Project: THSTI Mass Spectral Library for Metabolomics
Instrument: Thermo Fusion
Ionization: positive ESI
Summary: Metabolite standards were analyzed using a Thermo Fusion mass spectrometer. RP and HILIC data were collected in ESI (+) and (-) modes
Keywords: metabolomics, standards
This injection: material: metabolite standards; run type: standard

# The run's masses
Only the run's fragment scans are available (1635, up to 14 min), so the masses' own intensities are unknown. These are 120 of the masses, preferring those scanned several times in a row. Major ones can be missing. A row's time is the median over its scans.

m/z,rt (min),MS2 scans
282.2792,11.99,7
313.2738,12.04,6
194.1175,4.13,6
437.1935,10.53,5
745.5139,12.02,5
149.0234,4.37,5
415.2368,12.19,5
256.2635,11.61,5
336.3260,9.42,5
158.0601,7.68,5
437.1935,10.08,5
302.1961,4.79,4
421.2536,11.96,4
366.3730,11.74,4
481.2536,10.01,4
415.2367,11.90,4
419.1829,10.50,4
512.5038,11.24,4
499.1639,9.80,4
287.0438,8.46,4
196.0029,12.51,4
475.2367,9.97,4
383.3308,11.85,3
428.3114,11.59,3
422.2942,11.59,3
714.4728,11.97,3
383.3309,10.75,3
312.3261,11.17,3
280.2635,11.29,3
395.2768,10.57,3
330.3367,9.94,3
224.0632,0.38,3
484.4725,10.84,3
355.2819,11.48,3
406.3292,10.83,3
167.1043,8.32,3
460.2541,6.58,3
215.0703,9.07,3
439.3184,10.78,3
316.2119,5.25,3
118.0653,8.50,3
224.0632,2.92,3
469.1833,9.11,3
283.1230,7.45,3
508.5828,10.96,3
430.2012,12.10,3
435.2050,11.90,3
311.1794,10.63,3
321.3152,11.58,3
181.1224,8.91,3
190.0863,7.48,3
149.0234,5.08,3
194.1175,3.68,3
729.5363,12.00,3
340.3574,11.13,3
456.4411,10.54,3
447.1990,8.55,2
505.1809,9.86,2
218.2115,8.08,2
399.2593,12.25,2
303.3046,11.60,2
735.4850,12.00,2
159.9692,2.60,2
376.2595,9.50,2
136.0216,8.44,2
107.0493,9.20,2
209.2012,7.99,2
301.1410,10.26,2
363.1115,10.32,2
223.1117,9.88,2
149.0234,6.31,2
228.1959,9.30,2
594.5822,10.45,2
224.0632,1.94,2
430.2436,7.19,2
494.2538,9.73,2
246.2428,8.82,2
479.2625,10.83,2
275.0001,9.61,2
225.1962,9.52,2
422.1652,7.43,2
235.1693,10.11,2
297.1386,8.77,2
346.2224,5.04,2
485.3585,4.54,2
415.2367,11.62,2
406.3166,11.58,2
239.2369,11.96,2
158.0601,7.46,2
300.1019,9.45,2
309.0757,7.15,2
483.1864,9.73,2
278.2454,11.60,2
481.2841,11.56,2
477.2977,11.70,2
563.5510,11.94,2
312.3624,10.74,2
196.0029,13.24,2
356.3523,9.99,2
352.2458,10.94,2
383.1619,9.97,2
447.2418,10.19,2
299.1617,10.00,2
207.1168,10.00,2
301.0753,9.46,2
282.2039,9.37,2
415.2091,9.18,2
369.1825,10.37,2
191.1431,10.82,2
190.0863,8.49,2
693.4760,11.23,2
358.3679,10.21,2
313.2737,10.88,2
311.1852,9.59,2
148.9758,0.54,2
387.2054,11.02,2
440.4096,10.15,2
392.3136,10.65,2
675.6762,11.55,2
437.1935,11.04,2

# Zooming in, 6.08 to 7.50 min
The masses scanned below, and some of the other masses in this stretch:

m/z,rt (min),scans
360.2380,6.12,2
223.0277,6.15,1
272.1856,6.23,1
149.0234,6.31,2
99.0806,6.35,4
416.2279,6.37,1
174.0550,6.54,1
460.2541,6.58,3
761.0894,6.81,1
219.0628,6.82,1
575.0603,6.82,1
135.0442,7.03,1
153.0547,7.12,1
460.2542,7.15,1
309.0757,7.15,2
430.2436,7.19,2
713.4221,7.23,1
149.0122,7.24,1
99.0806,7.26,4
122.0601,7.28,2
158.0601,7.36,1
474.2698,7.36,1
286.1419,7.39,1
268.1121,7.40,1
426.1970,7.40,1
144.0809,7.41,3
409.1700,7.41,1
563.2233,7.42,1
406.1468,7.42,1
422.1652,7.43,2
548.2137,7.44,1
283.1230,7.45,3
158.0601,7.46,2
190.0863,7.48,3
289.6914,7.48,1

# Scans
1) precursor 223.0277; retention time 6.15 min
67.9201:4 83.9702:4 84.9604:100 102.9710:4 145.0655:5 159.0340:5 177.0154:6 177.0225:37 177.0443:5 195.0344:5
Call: Probably not a sample metabolite as such: calcium adduct ion, CaC9H11O4+. Estimated probability 0.74.

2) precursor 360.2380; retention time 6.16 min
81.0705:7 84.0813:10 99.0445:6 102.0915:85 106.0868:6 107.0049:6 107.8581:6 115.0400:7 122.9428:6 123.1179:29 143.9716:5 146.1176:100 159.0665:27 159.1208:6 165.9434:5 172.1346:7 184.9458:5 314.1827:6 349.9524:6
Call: Fragments: 159.0665 C7H11O4+, 146.1176 C7H16NO2+, 123.1179 C9H15+, 115.0400 C5H7O3+, 102.0915 C5H12NO+, 84.0813 C5H10N+. C18H34NO6+; most likely C18H33NO6 as [M+H]+. No structure assigned. Estimated probability 0.97.
Chance of each structure for C18H33NO6 [M+H]+: 4% COC(=O)CCC(=O)OC1CC(C)(C)N(OCC(C)(C)O)C(C)(C)C1; 3% CC(C)(O)CON1C(C)(C)CC(OC(=O)CCCC(=O)O)CC1(C)C; 3% CC1(C)CC(O)CC(C)(C)N1CCOCCOC(=O)CCCC(=O)O (in silico); 90% not listed

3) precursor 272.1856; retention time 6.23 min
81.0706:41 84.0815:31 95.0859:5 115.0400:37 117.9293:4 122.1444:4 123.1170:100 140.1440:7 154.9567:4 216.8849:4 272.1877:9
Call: Assigned product ions: 123.1170 C9H15+, 81.0706 C6H9+. [M+H]+ of C14H25NO4; a weak lead is COC(=O)CCC(=O)OC1CC(C)(C)NC(C)(C)C1 or something close to it. Estimated probability 0.51.
Chance of each structure for C14H25NO4 [M+H]+: 38% COC(=O)CCC(=O)OC1CC(C)(C)NC(C)(C)C1; 37% CC1(C)CC(OC(=O)CCCC(=O)O)CC(C)(C)N1; 25% not listed

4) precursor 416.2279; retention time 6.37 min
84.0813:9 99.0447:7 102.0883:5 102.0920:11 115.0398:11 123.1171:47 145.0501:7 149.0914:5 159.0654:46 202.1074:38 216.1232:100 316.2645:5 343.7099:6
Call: Assigned product ions: 216.1232 C10H18NO4+, 202.1074 C9H16NO4+, 159.0654 C7H11O4+, 123.1171 C9H15+. Composition C20H34NO8+; not identified further. Estimated probability 0.96.

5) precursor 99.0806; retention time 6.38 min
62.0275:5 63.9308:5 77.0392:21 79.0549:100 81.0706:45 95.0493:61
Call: Mass differences fit H2O to 81.0706. C6H11O+; most likely C6H10O as [M+H]+. No structure assigned.

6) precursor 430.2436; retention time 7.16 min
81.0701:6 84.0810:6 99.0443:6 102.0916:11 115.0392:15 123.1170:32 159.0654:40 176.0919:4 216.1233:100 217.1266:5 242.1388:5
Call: Assigned product ions: 216.1233 C10H18NO4+, 159.0654 C7H11O4+. Composition C21H36NO8+; not identified further. Estimated probability 0.99. Class: Carboxylic acids and derivatives.

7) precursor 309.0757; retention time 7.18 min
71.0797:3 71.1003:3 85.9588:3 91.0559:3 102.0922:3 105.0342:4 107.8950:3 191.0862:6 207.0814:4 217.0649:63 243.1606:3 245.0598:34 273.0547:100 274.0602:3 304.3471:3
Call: Fragment formulas: 245.0598 C17H9O2+, 217.0649 C16H9O+, 191.0862 C15H11+. Composition C18H13O5+; not identified further. Estimated probability 0.99.

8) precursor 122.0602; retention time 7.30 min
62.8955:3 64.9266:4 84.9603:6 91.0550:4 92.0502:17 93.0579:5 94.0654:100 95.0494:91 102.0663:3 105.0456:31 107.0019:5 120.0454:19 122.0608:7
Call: Peaks explained: 95.0494 C6H7O+, 94.0654 C6H8N+. C7H8NO+; most likely C7H7NO as [M+H]+. No structure assigned. Estimated probability 0.92. Class: Benzene and substituted derivatives.
Chance of each structure for C7H7NO [M+H]+: 40% Formanilide, O=CNc1ccccc1; 12% 4-Aminobenzaldehyde, Nc1ccc(C=O)cc1; 48% not listed

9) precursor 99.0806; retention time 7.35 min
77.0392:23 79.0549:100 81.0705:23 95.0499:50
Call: Mass differences fit H2O to 81.0705. C6H11O+; most likely C6H10O as [M+H]+. No structure assigned.

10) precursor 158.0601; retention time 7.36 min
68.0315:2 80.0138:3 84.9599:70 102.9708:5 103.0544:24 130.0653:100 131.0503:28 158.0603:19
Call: Mass differences fit HCN to 131.0503, CO to 130.0653. Fragments: 131.0503 C9H7O+, 130.0653 C9H8N+, 103.0544 C8H7+. Ion formula probably C10H8NO+. Estimated probability 0.77.

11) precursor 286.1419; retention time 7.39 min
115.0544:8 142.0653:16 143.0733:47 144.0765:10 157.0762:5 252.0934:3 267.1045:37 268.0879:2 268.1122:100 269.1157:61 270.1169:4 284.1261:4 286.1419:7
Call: Mass differences fit NH3 to 269.1157. Low-mass fragments fit 115.0544 C9H7+.

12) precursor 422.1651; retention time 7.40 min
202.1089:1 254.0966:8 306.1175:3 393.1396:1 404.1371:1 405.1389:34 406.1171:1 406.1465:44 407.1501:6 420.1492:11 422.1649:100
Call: Mass differences fit NH3 to 405.1389. Fragment formulas: 405.1389 C30H17N2+, 254.0966 C19H12N+. C30H20N3+; most likely C30H19N3 as [M+H]+. No structure assigned. Estimated probability 0.80.
Chance of each structure for C30H19N3 [M+H]+: 13% Nn1c2cccc3c4cccc5c6ccccc6n(c6ccc(-c7ccccc7)c1c6c32)c45; 10% 7-benzo[b]carbazol-5-ylphenanthrene-3,4-diimine, N=C1C=Cc2ccc3cc(-n4c5ccccc5c5cc6ccccc6cc54)ccc3c2C1=N; 7% 7-benzo[c]carbazol-7-ylphenanthrene-3,4-diimine, N=C1C=Cc2ccc3cc(-n4c5ccccc5c5c6ccccc6ccc54)ccc3c2C1=N; 6% 6-benzo[c]carbazol-7-ylphenanthrene-3,4-diimine, N=C1C=Cc2ccc3ccc(-n4c5ccccc5c5c6ccccc6ccc54)cc3c2C1=N; 5% 6-benzo[b]carbazol-5-ylphenanthrene-3,4-diimine, N=C1C=Cc2ccc3ccc(-n4c5ccccc5c5cc6ccccc6cc54)cc3c2C1=N; 59% not listed

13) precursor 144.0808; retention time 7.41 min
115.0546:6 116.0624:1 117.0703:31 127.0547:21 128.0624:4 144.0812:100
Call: Composition C10H10N+; not identified further. Estimated probability 1.00.

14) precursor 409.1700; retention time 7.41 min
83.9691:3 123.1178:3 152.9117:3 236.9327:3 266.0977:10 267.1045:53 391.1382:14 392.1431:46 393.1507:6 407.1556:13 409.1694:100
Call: Assigned product ions: 392.1431 C30H18N+, 266.0977 C20H12N+. Ion formula probably C30H21N2+. Estimated probability 0.52.
Chance of each structure for C30H20N2 [M+H]+: 27% heptaphene-6,9-diamine, Nc1c2cc3ccccc3cc2cc2c1ccc1c(N)c3cc4ccccc4cc3cc12; 73% not listed

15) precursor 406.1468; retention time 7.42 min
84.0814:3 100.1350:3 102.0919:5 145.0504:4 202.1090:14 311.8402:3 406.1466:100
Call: Low-mass fragments fit 145.0504 C6H9O4+, 102.0919 C5H12NO+, 84.0814 C5H10N+. Often a marker: 84.0814 (lysine or pipecolate immonium); isomers are possible.

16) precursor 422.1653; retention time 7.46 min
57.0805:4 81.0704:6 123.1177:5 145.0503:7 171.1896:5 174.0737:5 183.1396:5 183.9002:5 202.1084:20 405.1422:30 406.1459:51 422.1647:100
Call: Ion formula probably C30H20N3+. This scan alone may not settle the call.

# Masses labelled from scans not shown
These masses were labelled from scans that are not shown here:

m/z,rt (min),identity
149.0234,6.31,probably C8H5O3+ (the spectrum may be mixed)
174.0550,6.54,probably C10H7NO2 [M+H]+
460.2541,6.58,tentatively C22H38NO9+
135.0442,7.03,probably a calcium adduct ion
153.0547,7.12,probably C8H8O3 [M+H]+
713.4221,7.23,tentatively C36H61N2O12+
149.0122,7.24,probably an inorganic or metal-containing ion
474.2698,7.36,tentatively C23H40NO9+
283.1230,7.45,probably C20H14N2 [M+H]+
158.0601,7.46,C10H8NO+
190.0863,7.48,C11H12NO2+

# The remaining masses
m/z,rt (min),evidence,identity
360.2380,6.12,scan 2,probably C18H33NO6 [M+H]+
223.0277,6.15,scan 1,probably a calcium adduct ion
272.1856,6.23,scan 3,"tentatively COC(=O)CCC(=O)OC1CC(C)(C)NC(C)(C)C1 or an isomer, C14H25NO4 [M+H]+, usually a lab contaminant"
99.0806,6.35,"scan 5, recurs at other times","probably C6H10O [M+H]+ (perhaps background, or a peak's tail)"
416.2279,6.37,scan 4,C20H34NO8+
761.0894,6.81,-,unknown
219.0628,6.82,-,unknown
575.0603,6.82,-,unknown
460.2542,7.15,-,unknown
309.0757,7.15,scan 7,C18H13O5+
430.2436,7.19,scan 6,C21H36NO8+
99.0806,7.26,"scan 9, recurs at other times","probably C6H10O [M+H]+ (perhaps background, or a peak's tail)"
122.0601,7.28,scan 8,probably C7H7NO [M+H]+
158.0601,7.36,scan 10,tentatively C10H8NO+
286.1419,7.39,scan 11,unknown
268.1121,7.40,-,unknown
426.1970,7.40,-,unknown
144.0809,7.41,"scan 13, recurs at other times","C10H10N+ (perhaps background, or a peak's tail)"
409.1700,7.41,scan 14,tentatively C30H21N2+
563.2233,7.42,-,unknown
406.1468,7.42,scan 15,unknown
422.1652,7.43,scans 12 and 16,probably C30H19N3 [M+H]+
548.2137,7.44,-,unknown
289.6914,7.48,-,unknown